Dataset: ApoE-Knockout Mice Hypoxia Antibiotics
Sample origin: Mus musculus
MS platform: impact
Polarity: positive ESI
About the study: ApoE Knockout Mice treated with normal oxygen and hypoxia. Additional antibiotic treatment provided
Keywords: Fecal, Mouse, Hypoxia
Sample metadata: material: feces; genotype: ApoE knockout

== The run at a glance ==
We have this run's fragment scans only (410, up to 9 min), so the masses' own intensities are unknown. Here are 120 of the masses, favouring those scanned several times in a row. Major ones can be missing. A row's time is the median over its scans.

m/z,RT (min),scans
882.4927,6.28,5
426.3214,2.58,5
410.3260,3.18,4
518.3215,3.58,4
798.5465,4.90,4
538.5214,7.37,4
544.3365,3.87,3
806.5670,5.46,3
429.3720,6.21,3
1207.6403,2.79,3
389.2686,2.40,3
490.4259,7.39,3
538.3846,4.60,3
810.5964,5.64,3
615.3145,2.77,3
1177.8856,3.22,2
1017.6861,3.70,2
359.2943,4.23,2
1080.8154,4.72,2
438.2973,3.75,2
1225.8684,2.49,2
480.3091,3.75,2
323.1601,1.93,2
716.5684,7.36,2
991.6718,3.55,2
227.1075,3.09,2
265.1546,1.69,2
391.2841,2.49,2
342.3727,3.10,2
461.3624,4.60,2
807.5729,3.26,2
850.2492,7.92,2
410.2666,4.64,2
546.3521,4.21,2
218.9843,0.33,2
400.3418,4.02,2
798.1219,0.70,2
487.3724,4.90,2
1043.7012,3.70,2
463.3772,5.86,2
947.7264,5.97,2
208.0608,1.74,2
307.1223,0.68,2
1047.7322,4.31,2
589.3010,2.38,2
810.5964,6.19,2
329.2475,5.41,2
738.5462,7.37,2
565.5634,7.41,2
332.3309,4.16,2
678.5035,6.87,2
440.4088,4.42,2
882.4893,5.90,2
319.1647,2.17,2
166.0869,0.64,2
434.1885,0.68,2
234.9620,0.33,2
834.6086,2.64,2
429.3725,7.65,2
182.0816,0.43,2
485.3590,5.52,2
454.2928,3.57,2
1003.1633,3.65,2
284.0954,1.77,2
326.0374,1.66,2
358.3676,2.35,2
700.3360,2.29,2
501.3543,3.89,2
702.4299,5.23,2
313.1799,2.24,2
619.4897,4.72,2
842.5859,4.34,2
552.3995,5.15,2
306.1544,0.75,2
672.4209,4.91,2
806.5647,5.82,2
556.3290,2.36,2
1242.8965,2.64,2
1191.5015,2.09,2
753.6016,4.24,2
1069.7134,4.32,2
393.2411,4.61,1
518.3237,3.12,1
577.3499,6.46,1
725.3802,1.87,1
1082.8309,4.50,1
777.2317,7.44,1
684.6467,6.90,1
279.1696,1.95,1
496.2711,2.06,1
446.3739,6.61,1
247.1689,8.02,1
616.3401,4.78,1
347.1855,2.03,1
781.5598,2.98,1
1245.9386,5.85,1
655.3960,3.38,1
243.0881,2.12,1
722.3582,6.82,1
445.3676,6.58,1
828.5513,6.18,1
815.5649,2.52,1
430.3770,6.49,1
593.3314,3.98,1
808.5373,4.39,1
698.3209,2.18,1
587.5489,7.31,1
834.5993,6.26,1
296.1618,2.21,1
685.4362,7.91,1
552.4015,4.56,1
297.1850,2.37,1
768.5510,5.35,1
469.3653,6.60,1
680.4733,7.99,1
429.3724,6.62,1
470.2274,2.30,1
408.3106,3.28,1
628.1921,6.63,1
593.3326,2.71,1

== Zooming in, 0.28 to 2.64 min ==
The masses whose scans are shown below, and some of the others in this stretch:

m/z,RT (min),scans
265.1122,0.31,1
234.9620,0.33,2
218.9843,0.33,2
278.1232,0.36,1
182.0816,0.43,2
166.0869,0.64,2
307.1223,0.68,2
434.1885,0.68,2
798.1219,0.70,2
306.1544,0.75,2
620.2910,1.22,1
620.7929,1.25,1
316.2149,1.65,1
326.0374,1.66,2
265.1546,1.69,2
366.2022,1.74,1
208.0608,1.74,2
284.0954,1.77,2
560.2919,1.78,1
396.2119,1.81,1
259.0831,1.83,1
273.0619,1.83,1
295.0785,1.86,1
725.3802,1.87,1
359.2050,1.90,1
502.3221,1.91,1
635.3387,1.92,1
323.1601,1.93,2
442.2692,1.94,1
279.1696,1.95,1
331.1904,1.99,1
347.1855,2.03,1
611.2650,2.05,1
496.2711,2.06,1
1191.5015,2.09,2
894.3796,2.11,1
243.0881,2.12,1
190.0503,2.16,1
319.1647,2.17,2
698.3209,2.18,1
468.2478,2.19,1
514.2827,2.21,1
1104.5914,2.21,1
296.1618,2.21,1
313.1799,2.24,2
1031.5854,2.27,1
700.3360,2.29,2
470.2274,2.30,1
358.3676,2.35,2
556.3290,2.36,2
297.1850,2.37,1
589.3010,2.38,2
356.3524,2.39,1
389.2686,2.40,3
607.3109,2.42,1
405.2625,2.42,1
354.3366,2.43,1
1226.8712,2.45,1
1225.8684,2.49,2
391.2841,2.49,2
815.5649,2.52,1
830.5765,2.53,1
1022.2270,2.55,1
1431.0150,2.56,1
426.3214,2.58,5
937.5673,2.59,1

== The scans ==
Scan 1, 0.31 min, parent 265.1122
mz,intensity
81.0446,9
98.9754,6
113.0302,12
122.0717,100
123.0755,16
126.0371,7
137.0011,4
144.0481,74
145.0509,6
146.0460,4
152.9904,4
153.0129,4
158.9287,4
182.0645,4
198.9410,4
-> The ion is C12H17N4OS+. (p = 1.00).
Annotated peaks:
81.0446 = C4H5N2+ (loss of C8H12N2OS)
122.0717 = C6H8N3+ (loss of C6H9NOS)
126.0371 = C6H8NS+ (loss of C6H9N3O)
144.0481 = C6H10NOS+ (loss of C6H7N3)
182.0645 = C9H12NOS+ (loss of C3H5N3)

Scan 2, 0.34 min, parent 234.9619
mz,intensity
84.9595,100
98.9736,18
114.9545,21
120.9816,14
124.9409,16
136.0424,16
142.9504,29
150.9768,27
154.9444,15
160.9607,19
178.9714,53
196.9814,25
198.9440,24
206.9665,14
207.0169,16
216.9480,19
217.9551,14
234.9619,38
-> Likely inorganic or metal-containing ion. (p = 0.65)

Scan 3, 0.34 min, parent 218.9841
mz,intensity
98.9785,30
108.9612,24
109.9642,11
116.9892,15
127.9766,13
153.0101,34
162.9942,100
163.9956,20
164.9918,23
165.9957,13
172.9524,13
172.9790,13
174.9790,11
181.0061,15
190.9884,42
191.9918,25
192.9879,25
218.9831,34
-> Tentative composition C11H4ClO3+. Much of the strong signal is not assigned to this ion.

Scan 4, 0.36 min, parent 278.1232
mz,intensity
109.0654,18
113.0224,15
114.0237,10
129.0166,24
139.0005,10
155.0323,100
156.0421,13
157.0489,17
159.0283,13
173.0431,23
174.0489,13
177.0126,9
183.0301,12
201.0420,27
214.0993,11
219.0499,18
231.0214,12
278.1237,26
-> Tentative composition C11H20NO7+. This scan alone may not settle the call. Much of the strong signal is not assigned to this ion.

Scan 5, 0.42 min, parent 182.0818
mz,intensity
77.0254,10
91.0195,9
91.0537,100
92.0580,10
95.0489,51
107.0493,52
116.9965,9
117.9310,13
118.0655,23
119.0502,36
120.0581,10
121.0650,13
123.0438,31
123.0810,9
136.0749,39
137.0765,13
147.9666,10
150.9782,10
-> C9H12NO3+; most likely C9H11NO3 as [M+H]+. No structure assigned. (p = 0.74).
Annotated peaks:
91.0537 = C7H7+ (loss of C2H5NO3)
95.0489 = C6H7O+ (loss of C3H5NO2)
107.0493 = C7H7O+ (loss of C2H5NO2)
118.0655 = C8H8N+ (loss of CH2O2 + H2O)
119.0502 = C8H7O+ (loss of CH5NO2)
121.0650 = C8H9O+ (loss of CH3NO2)
123.0438 = C7H7O2+ (loss of C2H5NO)
123.0810 = C8H11O+ (loss of CHNO2)
136.0749 = C8H10NO+ (loss of CH2O2)

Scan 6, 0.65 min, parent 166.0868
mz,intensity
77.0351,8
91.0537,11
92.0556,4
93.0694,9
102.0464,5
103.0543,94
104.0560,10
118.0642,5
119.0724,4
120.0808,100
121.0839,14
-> C9H11NO2, [M+H]+: Phenylalanine or an isomer (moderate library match). NC(Cc1ccccc1)C(=O)O.
Annotated peaks:
91.0537 = C7H7+ (loss of C2H5NO2)
93.0694 = C7H9+ (loss of C2H3NO2)
103.0543 = C8H7+ (loss of CH5NO2)
120.0808 = C8H10N+ (loss of CH2O2)

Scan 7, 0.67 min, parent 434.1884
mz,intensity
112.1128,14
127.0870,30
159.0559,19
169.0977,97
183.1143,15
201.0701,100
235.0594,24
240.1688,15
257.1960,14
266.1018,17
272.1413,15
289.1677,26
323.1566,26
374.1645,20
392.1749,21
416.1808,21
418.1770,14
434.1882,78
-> C17H32N5O4S2+; most likely C17H31N5O4S2 as [M+H]+. No structure assigned. This scan alone may not settle the call. (p = 0.79).
Annotated peaks:
112.1128 = C7H14N+
127.0870 = C6H11N2O+
159.0559 = C9H7N2O+
169.0977 = C8H13N2O2+
235.0594 = C10H9N3O4+•
257.1960 = C12H25N4O2+ (loss of C5H7NO2S2)
266.1018 = C14H20NS2+ (loss of C3H12N4O4)
289.1677 = C15H21N4O2+
323.1566 = C12H27N4O2S2+ (loss of C5H5NO2)
416.1808 = C17H30N5O3S2+ (loss of H2O)
434.1882 = precursor

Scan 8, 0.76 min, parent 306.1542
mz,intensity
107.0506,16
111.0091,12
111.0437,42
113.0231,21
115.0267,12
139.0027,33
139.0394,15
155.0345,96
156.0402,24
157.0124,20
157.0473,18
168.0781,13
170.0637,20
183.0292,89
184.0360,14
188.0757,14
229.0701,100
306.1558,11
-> Tentative composition C13H24NO7+. (p = 0.56).
Annotated peaks:
111.0437 = C6H7O2+ (loss of C7H17NO5)
113.0231 = C5H5O3+ (loss of C8H19NO4)
139.0394 = C7H7O3+
155.0345 = C7H7O4+
157.0124 = C6H5O5+
168.0781 = C9H12O3+•
229.0701 = C10H13O6+
306.1558 = precursor

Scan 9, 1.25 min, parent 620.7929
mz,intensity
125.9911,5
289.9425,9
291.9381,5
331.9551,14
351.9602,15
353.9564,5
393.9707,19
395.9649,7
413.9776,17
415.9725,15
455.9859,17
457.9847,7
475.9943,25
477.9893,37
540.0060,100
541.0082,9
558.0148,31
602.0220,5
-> Likely inorganic or metal-containing ion. (p = 0.80)

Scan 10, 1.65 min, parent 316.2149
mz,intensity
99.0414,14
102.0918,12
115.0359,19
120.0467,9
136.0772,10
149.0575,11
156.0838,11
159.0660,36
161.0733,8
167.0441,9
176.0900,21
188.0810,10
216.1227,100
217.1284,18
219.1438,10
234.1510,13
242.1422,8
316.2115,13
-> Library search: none. Formula: undetermined. Low-mass fragments fit 102.0918 C5H12NO+.

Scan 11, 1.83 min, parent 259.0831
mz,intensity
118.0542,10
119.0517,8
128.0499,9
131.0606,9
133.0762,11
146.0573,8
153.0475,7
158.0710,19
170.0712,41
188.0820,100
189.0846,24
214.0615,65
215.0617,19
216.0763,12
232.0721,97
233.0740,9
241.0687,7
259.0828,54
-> C12H11N4O3+; most likely C12H10N4O3 as [M+H]+. No structure assigned. (p = 0.95). Class: Pteridines and derivatives.
Possible structures for C12H10N4O3 [M+H]+ (probability):
11-hydroxylumichrome, Cc1cc2nc3[nH]c(=O)[nH]c(=O)c3nc2cc1CO: 0.30
8-(hydroxymethyl)-7-methyl-1H-benzo[g]pteridine-2,4-dione, Cc1cc2nc3c(=O)[nH]c(=O)nc-3[nH]c2cc1CO (in silico): 0.06
none of these: 0.64
Annotated peaks:
128.0499 = C9H6N+ (loss of C3H5N3O3)
131.0606 = C8H7N2+ (loss of C4H4N2O3)
133.0762 = C8H9N2+ (loss of C4H2N2O3)
158.0710 = C9H8N3+ (loss of C3H3NO3)
170.0712 = C10H8N3+ (loss of C2H3NO3)
188.0820 = C10H10N3O+ (loss of C2HNO2)
214.0615 = C11H8N3O2+ (loss of CH3NO)
216.0763 = C11H10N3O2+ (loss of HNCO)
232.0721 = C11H10N3O3+ (loss of HCN)
259.0828 = precursor

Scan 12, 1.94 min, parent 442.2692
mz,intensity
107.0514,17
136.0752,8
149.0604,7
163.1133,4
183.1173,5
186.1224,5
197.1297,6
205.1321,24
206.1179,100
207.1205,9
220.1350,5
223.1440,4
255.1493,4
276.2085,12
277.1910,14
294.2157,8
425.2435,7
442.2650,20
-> C25H36N3O4+; most likely C25H35N3O4 as [M+H]+. No structure assigned. (p = 0.90).
Possible structures for C25H35N3O4 [M+H]+ (probability):
NCCCCN(CCCNC(=O)CCc1ccc(O)cc1)C(=O)CCc1ccc(O)cc1 (in silico): 0.16
O=C(CCc1ccc(O)cc1)NCCCCNCCCNC(=O)CCc1ccc(O)cc1 (in silico): 0.06
none of these: 0.78
Annotated peaks:
136.0752 = C8H10NO+
149.0604 = C9H9O2+
183.1173 = C14H15+
197.1297 = C10H17N2O2+
206.1179 = C12H16NO2+
223.1440 = C12H19N2O2+
277.1910 = C16H25N2O2+ (loss of C9H11NO2)
425.2435 = C25H33N2O4+ (loss of NH3)

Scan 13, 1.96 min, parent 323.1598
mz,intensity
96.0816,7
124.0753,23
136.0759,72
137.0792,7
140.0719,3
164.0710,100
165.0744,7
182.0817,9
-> The ion is C16H23N2O5+. (p = 0.98).
Annotated peaks:
96.0816 = C6H10N+
124.0753 = C7H10NO+ (loss of C9H13NO4)
136.0759 = C8H10NO+ (loss of C8H13NO4)
164.0710 = C9H10NO2+ (loss of C7H13NO3)
182.0817 = C9H12NO3+ (loss of C7H11NO2)

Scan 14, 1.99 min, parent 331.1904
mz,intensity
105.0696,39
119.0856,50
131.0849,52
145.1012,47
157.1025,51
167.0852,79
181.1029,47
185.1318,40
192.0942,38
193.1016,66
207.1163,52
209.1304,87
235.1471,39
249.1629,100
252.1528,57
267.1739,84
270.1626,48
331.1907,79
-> The ion is C20H27O4+. (p = 0.99).
Annotated peaks:
105.0696 = C8H9+
119.0856 = C9H11+
131.0849 = C10H11+
145.1012 = C11H13+ (loss of C9H14O4)
167.0852 = C13H11+ (loss of C7H16O4)
185.1318 = C14H17+ (loss of C6H10O4)
235.1471 = C18H19+
249.1629 = C19H21+
267.1739 = C19H23O+ (loss of CH2O2 + H2O)
270.1626 = C18H22O2+•
331.1907 = precursor

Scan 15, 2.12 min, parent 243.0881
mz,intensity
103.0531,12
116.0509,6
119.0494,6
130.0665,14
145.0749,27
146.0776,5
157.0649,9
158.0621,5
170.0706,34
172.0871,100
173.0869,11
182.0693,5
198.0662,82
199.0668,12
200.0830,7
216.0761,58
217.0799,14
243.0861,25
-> [M+H]+ of lumichrome (C12H10N4O2); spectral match. Cc1cc2nc3[nH]c(=O)[nH]c(=O)c3nc2cc1C.
Annotated peaks:
170.0706 = C10H8N3+ (loss of C2H3NO2)
172.0871 = C10H10N3+ (loss of C2HNO2)
198.0662 = C11H8N3O+ (loss of CH3NO)
200.0830 = C11H10N3O+ (loss of HNCO)
216.0761 = C11H10N3O2+ (loss of HCN)
243.0861 = precursor

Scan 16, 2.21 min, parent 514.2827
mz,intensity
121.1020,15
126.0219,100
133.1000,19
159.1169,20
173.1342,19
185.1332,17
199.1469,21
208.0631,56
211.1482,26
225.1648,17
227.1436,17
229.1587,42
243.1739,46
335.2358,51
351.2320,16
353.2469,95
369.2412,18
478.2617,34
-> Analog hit: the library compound | CC(CCC(=O)NCCS(=O)(=O)O)C1CCC2C3C=CC4CC(=O)CCC4(C)C3CC(O)C12C | [M+H]+ | delta +18.0106 | +H2O. That gives C26H44NO7S+. The link is tentative.
Annotated peaks:
121.1020 = C9H13+
126.0219 = C2H8NO3S+
159.1169 = C12H15+
185.1332 = C14H17+
208.0631 = C7H14NO4S+
211.1482 = C16H19+
225.1648 = C17H21+
227.1436 = C16H19O+
229.1587 = C16H21O+
243.1739 = C17H23O+
335.2358 = C24H31O+
353.2469 = C24H33O2+
478.2617 = C26H40NO5S+ (loss of 2 H2O)

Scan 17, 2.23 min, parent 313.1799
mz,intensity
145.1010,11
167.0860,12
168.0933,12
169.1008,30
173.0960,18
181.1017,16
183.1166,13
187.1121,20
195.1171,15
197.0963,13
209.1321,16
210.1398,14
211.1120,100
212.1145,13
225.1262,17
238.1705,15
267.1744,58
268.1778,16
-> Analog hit: 9-hydroxy-1,4a-dimethyl-7-propan-2-yl-2,3,4,9,10,10a-hexahydrophenanthrene-1-carboxylic acid | CC(C)c1ccc2c(c1)C(O)CC1C(C)(C(=O)O)CCCC21C | [M+H-H2O]+ | delta +13.9793 | +O -H2. That gives C20H25O3+. The link is tentative.
Annotated peaks:
145.1010 = C11H13+ (loss of C9H12O3)
167.0860 = C13H11+ (loss of C7H14O3)
168.0933 = C13H12+•
169.1008 = C13H13+ (loss of C7H12O3)
173.0960 = C12H13O+ (loss of C8H12O2)
181.1017 = C14H13+ (loss of C6H12O3)
183.1166 = C14H15+ (loss of C6H10O3)
187.1121 = C13H15O+ (loss of C7H10O2)
195.1171 = C15H15+ (loss of C5H10O3)
197.0963 = C14H13O+ (loss of C6H12O2)
209.1321 = C16H17+ (loss of C4H8O3)
210.1398 = C16H18+•
211.1120 = C15H15O+ (loss of C5H10O2)
267.1744 = C19H23O+ (loss of CH2O2)

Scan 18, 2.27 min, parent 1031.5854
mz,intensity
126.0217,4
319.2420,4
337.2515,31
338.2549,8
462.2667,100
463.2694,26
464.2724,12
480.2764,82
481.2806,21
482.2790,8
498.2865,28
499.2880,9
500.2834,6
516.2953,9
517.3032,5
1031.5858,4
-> The ion is C52H91N2O14S2+. (p = 1.00).
Annotated peaks:
126.0217 = C2H8NO3S+
1031.5858 = precursor

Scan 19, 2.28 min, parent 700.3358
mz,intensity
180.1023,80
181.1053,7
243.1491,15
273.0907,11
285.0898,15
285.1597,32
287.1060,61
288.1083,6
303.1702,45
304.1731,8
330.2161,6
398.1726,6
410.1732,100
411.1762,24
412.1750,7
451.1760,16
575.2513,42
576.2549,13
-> C35H50N5O8S+; most likely C35H49N5O8S as [M+H]+. No structure assigned. (p = 0.92).
Possible structures for C35H49N5O8S [M+H]+ (probability):
CCC1=C(C)C(Cc2[nH]c(Cc3[nH]c(CC4NC(=O)C(C)=C4CC)c(C)c3CCC(=O)O)c(CCC(=O)NCCS(=O)(=O)O)c2C)NC1=O (in silico): 0.06
CCC1=C(C)C(Cc2[nH]c(Cc3[nH]c(CC4NC(=O)C(C)=C4CC)c(C)c3CCC(=O)NCCS(=O)(=O)O)c(CCC(=O)O)c2C)NC1=O (in silico): 0.05
none of these: 0.89
Annotated peaks:
180.1023 = C10H14NO2+
243.1491 = C15H19N2O+
303.1702 = C17H23N2O3+
330.2161 = C19H28N3O2+
451.1760 = C26H27O7+
575.2513 = C28H39N4O7S+ (loss of C7H11NO)

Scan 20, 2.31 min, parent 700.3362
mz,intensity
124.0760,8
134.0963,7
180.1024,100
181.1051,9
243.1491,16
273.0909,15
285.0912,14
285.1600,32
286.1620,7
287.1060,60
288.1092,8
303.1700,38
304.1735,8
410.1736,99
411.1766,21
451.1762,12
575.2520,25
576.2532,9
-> C35H50N5O8S+; most likely C35H49N5O8S as [M+H]+. No structure assigned. (p = 0.92). Class: Tetrapyrroles and derivatives.
Possible structures for C35H49N5O8S [M+H]+ (probability):
CCC1=C(C)C(Cc2[nH]c(Cc3[nH]c(CC4NC(=O)C(C)=C4CC)c(C)c3CCC(=O)O)c(CCC(=O)NCCS(=O)(=O)O)c2C)NC1=O (in silico): 0.06
CCC1=C(C)C(Cc2[nH]c(Cc3[nH]c(CC4NC(=O)C(C)=C4CC)c(C)c3CCC(=O)NCCS(=O)(=O)O)c(CCC(=O)O)c2C)NC1=O (in silico): 0.05
none of these: 0.89
Annotated peaks:
124.0760 = C7H10NO+
134.0963 = C9H12N+
180.1024 = C10H14NO2+
243.1491 = C15H19N2O+
303.1700 = C17H23N2O3+
575.2520 = C28H39N4O7S+ (loss of C7H11NO)

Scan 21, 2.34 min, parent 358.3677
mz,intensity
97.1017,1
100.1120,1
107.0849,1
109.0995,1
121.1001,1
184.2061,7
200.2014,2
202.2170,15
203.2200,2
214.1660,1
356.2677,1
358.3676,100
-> The ion is C22H48NO2+. (p = 0.99).
Possible structures for C22H48NO2 [M]+ (probability):
C[N+](C)(CCCCCCCCCCO)CCCCCCCCCCO (in silico): 0.12
CCCCCCCCC(O)C[N+](C)(C)CC(O)CCCCCCCC (in silico): 0.04
none of these: 0.84
Annotated peaks:
97.1017 = C7H13+
107.0849 = C8H11+
184.2061 = C12H26N+ (loss of C10H22O2)
200.2014 = C12H26NO+ (loss of C10H22O)
202.2170 = C12H28NO+ (loss of C10H20O)
358.3676 = precursor

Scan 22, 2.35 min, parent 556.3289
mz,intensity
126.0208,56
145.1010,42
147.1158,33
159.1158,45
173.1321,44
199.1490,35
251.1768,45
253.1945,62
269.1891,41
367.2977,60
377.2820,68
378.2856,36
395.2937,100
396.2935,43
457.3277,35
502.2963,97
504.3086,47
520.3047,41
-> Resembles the [M+H]+ spectrum of a known compound (CC(C=CC(=O)NCCS(=O)(=O)O)C1CCC2C3C(O)C(O)C4CC(O)CCC4(C)C3CCC12C, m/z 514.2833); the precursor differs by +C3H6. That gives C29H49NO7S ([M+H]+). The formula is firmer than the structure.
Annotated peaks:
145.1010 = C11H13+
173.1321 = C13H17+
199.1490 = C15H19+
253.1945 = C19H25+
269.1891 = C19H25O+
367.2977 = C26H39O+
377.2820 = C27H37O+
378.2856 = C19H40NO6+ (loss of C10H10OS)
395.2937 = C27H39O2+
396.2935 = C23H42NO2S+ (loss of C6H8O5)

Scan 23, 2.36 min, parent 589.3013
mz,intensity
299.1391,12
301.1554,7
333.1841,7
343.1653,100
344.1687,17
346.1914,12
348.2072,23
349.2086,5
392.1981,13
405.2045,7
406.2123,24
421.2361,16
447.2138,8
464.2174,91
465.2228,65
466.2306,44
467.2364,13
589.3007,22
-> C33H41N4O6+; most likely C33H40N4O6 as [M+H]+. No structure assigned. (p = 0.98).
Possible structures for C33H40N4O6 [M+H]+ (probability):
C=CC1=C(C)C(CC2=NC(=Cc3[nH]c(CC4NC(=O)C(C)=C4CC)c(C)c3CCC(=O)O)C(CCC(=O)O)=C2C)NC1=O: 0.50
none of these: 0.50
Annotated peaks:
299.1391 = C17H19N2O3+
301.1554 = C17H21N2O3+
333.1841 = C23H25O2+
343.1653 = C19H23N2O4+
346.1914 = C22H24N3O+
348.2072 = C22H26N3O+
392.1981 = C23H26N3O3+ (loss of C10H15NO3)
406.2123 = C24H28N3O3+ (loss of C9H13NO3)
464.2174 = C26H30N3O5+ (loss of C7H11NO)
589.3007 = precursor

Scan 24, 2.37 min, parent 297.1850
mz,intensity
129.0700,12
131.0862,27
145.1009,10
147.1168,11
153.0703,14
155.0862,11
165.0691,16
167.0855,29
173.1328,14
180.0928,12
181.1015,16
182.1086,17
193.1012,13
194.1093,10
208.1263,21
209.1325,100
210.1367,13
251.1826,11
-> The ion is C20H25O2+. (p = 1.00).
Annotated peaks:
129.0700 = C10H9+ (loss of C10H16O2)
131.0862 = C10H11+ (loss of C10H14O2)
145.1009 = C11H13+ (loss of C9H12O2)
147.1168 = C11H15+ (loss of C9H10O2)
153.0703 = C12H9+ (loss of C8H16O2)
155.0862 = C12H11+ (loss of C8H14O2)
165.0691 = C13H9+ (loss of C7H16O2)
167.0855 = C13H11+ (loss of C7H14O2)
173.1328 = C13H17+ (loss of C7H8O2)
180.0928 = C14H12+•
181.1015 = C14H13+ (loss of C6H12O2)
182.1086 = C14H14+•
193.1012 = C15H13+ (loss of C5H12O2)
194.1093 = C15H14+•
209.1325 = C16H17+ (loss of C4H8O2)

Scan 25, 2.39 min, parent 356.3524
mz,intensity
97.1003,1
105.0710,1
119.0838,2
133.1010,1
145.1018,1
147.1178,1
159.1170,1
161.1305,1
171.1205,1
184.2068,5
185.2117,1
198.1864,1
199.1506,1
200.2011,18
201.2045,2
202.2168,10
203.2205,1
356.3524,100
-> The ion is C22H46NO2+. (p = 0.98).
Annotated peaks:
97.1003 = C7H13+
133.1010 = C10H13+
147.1178 = C11H15+
184.2068 = C12H26N+ (loss of C10H20O2)
198.1864 = C12H24NO+ (loss of C10H22O)
200.2011 = C12H26NO+ (loss of C10H20O)
202.2168 = C12H28NO+ (loss of C10H18O)
356.3524 = precursor

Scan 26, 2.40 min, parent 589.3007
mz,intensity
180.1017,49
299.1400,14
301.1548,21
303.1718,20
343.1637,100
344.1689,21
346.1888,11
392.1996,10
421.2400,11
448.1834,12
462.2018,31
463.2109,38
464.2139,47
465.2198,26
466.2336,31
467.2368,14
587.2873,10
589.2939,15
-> C33H41N4O6+; most likely C33H40N4O6 as [M+H]+. No structure assigned. (p = 0.91). Class: Tetrapyrroles and derivatives.
Possible structures for C33H40N4O6 [M+H]+ (probability):
C=CC1=C(C)C(CC2=NC(=Cc3[nH]c(CC4NC(=O)C(C)=C4CC)c(C)c3CCC(=O)O)C(CCC(=O)O)=C2C)NC1=O: 0.39
none of these: 0.61
Annotated peaks:
180.1017 = C10H14NO2+
299.1400 = C17H19N2O3+
301.1548 = C17H21N2O3+
303.1718 = C17H23N2O3+
343.1637 = C19H23N2O4+
346.1888 = C19H26N2O4+•
462.2018 = C26H28N3O5+ (loss of C7H13NO)
463.2109 = C28H31O6+ (loss of C5H10N4)
465.2198 = C30H29N2O3+
466.2336 = C26H32N3O5+ (loss of C7H9NO)

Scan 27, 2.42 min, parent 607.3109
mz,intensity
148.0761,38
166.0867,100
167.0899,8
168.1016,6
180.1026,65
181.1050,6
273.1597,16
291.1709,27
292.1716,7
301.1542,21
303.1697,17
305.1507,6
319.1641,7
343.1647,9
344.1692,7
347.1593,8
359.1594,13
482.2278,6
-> C33H43N4O7+; most likely C33H42N4O7 as [M+H]+. No structure assigned. (p = 0.94).
Annotated peaks:
148.0761 = C9H10NO+
166.0867 = C9H12NO2+
168.1016 = C9H14NO2+
180.1026 = C10H14NO2+
273.1597 = C16H21N2O2+
291.1709 = C16H23N2O3+
301.1542 = C17H21N2O3+
303.1697 = C17H23N2O3+
305.1507 = C16H21N2O4+
319.1641 = C17H23N2O4+
343.1647 = C19H23N2O4+
347.1593 = C18H23N2O5+
359.1594 = C19H23N2O5+
482.2278 = C26H32N3O6+ (loss of C7H11NO)

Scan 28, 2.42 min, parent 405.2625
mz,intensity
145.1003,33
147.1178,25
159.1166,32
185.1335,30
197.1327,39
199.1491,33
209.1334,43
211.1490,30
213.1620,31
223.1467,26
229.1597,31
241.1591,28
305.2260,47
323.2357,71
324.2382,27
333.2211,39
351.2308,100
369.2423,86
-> Level 3: C24H36O5 | [M+H]+ | 3a-7,12-diketo-cholanic-acid or isomer | CC(CCC(=O)O)C1CCC2C3C(=O)CC4CC(O)CCC4(C)C3CC(=O)C12C.
Annotated peaks:
145.1003 = C11H13+
147.1178 = C11H15+
159.1166 = C12H15+
185.1335 = C14H17+
197.1327 = C15H17+
199.1491 = C15H19+
209.1334 = C16H17+
211.1490 = C16H19+ (loss of C8H18O5)
229.1597 = C16H21O+ (loss of C8H16O4)
305.2260 = C23H29+
323.2357 = C23H31O+
333.2211 = C24H29O+
351.2308 = C24H31O2+ (loss of 3 H2O)
369.2423 = C24H33O3+ (loss of 2 H2O)

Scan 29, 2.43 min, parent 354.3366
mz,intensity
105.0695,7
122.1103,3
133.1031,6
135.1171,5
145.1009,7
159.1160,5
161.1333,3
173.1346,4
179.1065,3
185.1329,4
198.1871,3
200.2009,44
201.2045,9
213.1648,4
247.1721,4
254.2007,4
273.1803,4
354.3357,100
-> Tentative composition C22H44NO2+. (p = 0.83).
Annotated peaks:
105.0695 = C8H9+
135.1171 = C10H15+
145.1009 = C11H13+
159.1160 = C12H15+
161.1333 = C12H17+
200.2009 = C12H26NO+ (loss of C10H18O)
354.3357 = precursor

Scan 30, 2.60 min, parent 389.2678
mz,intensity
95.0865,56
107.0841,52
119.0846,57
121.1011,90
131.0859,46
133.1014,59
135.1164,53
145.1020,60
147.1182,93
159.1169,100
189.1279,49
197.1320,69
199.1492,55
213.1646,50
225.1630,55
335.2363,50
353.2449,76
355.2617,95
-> C24H37O4+; most likely C24H40O6 as [M+H-2H2O]+. No structure assigned. (p = 0.80). Class: Steroids and steroid derivatives.
Possible structures (probability):
1beta-Hydroxycholic acid, CC(CCC(=O)O)C1CCC2C3C(O)CC4CC(O)CC(O)C4(C)C3CC(O)C12C as [M+H-2H2O]+: 0.06
3-Dehydrocholic acid, CC(CCC(=O)O)C1CCC2C3C(O)CC4CC(=O)CCC4(C)C3CC(O)C12C as [M+H-H2O]+: 0.05
CC(CCC(=O)O)C1CCC2C3C(O)C(O)C4CC(O)CCC4(C)C3CC(O)C12C as [M+H-2H2O]+: 0.04
CC(CCC(=O)OO)C1CCC2C3C(O)CC4CC(O)CCC4(C)C3CC(O)C12C as [M+H-2H2O]+: 0.04
CC(CCC(=O)O)C1CCC2C3C(O)CC4(O)CC(O)CCC4(C)C3CC(O)C12C as [M+H-2H2O]+: 0.03
none of these: 0.78
Annotated peaks:
95.0865 = C7H11+
119.0846 = C9H11+
121.1011 = C9H13+
131.0859 = C10H11+
133.1014 = C10H13+
135.1164 = C10H15+
145.1020 = C11H13+
159.1169 = C12H15+
189.1279 = C13H17O+
197.1320 = C15H17+ (loss of C9H20O4)
199.1492 = C15H19+ (loss of C9H18O4)
213.1646 = C16H21+ (loss of C8H16O4)
225.1630 = C17H21+ (loss of C7H16O4)
335.2363 = C24H31O+ (loss of 3 H2O)

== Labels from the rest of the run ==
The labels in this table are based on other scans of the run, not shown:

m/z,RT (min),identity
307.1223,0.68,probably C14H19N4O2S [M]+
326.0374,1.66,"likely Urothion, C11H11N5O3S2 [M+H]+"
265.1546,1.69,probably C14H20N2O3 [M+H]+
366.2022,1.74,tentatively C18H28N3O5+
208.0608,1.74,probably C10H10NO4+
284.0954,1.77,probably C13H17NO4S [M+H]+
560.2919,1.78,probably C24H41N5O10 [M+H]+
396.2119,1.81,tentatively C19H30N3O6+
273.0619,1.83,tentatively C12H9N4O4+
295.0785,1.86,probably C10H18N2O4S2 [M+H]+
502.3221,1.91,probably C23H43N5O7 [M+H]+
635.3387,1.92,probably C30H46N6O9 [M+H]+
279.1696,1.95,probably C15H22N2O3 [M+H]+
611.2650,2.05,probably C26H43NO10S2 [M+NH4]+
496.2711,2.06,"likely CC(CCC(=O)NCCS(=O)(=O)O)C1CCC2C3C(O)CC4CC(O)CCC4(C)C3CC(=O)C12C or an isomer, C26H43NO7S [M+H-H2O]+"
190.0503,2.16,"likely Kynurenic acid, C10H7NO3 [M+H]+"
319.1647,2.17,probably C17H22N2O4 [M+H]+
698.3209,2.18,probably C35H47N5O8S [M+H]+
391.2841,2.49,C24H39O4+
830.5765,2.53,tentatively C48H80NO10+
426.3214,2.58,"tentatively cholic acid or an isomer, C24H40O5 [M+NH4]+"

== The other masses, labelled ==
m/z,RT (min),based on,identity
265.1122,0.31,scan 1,C12H17N4OS+
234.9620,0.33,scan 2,probably an inorganic or metal-containing ion
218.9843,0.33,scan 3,tentatively C11H4ClO3+ (the spectrum may be mixed)
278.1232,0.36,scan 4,tentatively C11H20NO7+ (the spectrum may be mixed)
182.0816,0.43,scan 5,probably C9H11NO3 [M+H]+
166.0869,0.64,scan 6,"tentatively Phenylalanine or an isomer, C9H11NO2 [M+H]+"
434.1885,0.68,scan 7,probably C17H31N5O4S2 [M+H]+
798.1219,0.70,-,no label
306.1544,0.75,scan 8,tentatively C13H24NO7+
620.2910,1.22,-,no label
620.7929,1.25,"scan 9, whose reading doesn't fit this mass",no label
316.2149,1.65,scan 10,no label
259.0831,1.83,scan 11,probably C12H10N4O3 [M+H]+
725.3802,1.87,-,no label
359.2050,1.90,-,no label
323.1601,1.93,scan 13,C16H23N2O5+
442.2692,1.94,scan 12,probably C25H35N3O4 [M+H]+
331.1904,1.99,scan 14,C20H27O4+
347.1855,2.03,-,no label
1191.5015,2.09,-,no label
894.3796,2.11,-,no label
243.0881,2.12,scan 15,"putatively lumichrome, C12H10N4O2 [M+H]+"
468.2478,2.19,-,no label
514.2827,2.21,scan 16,C26H44NO7S+
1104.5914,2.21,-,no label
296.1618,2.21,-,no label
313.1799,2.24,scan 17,C20H25O3+
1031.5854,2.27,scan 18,C52H91N2O14S2+
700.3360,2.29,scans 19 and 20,probably C35H49N5O8S [M+H]+
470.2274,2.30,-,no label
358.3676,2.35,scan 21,C22H48NO2+
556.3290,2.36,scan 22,probably C29H49NO7S [M+H]+
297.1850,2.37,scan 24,C20H25O2+
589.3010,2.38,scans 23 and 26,probably C33H40N4O6 [M+H]+
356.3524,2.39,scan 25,C22H46NO2+
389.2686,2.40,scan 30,probably C24H40O6 [M+H-2H2O]+
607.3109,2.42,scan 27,probably C33H42N4O7 [M+H]+
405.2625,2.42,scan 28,"tentatively 3a-7,12-diketo-cholanic-acid or an isomer, C24H36O5 [M+H]+"
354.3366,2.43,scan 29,tentatively C22H44NO2+
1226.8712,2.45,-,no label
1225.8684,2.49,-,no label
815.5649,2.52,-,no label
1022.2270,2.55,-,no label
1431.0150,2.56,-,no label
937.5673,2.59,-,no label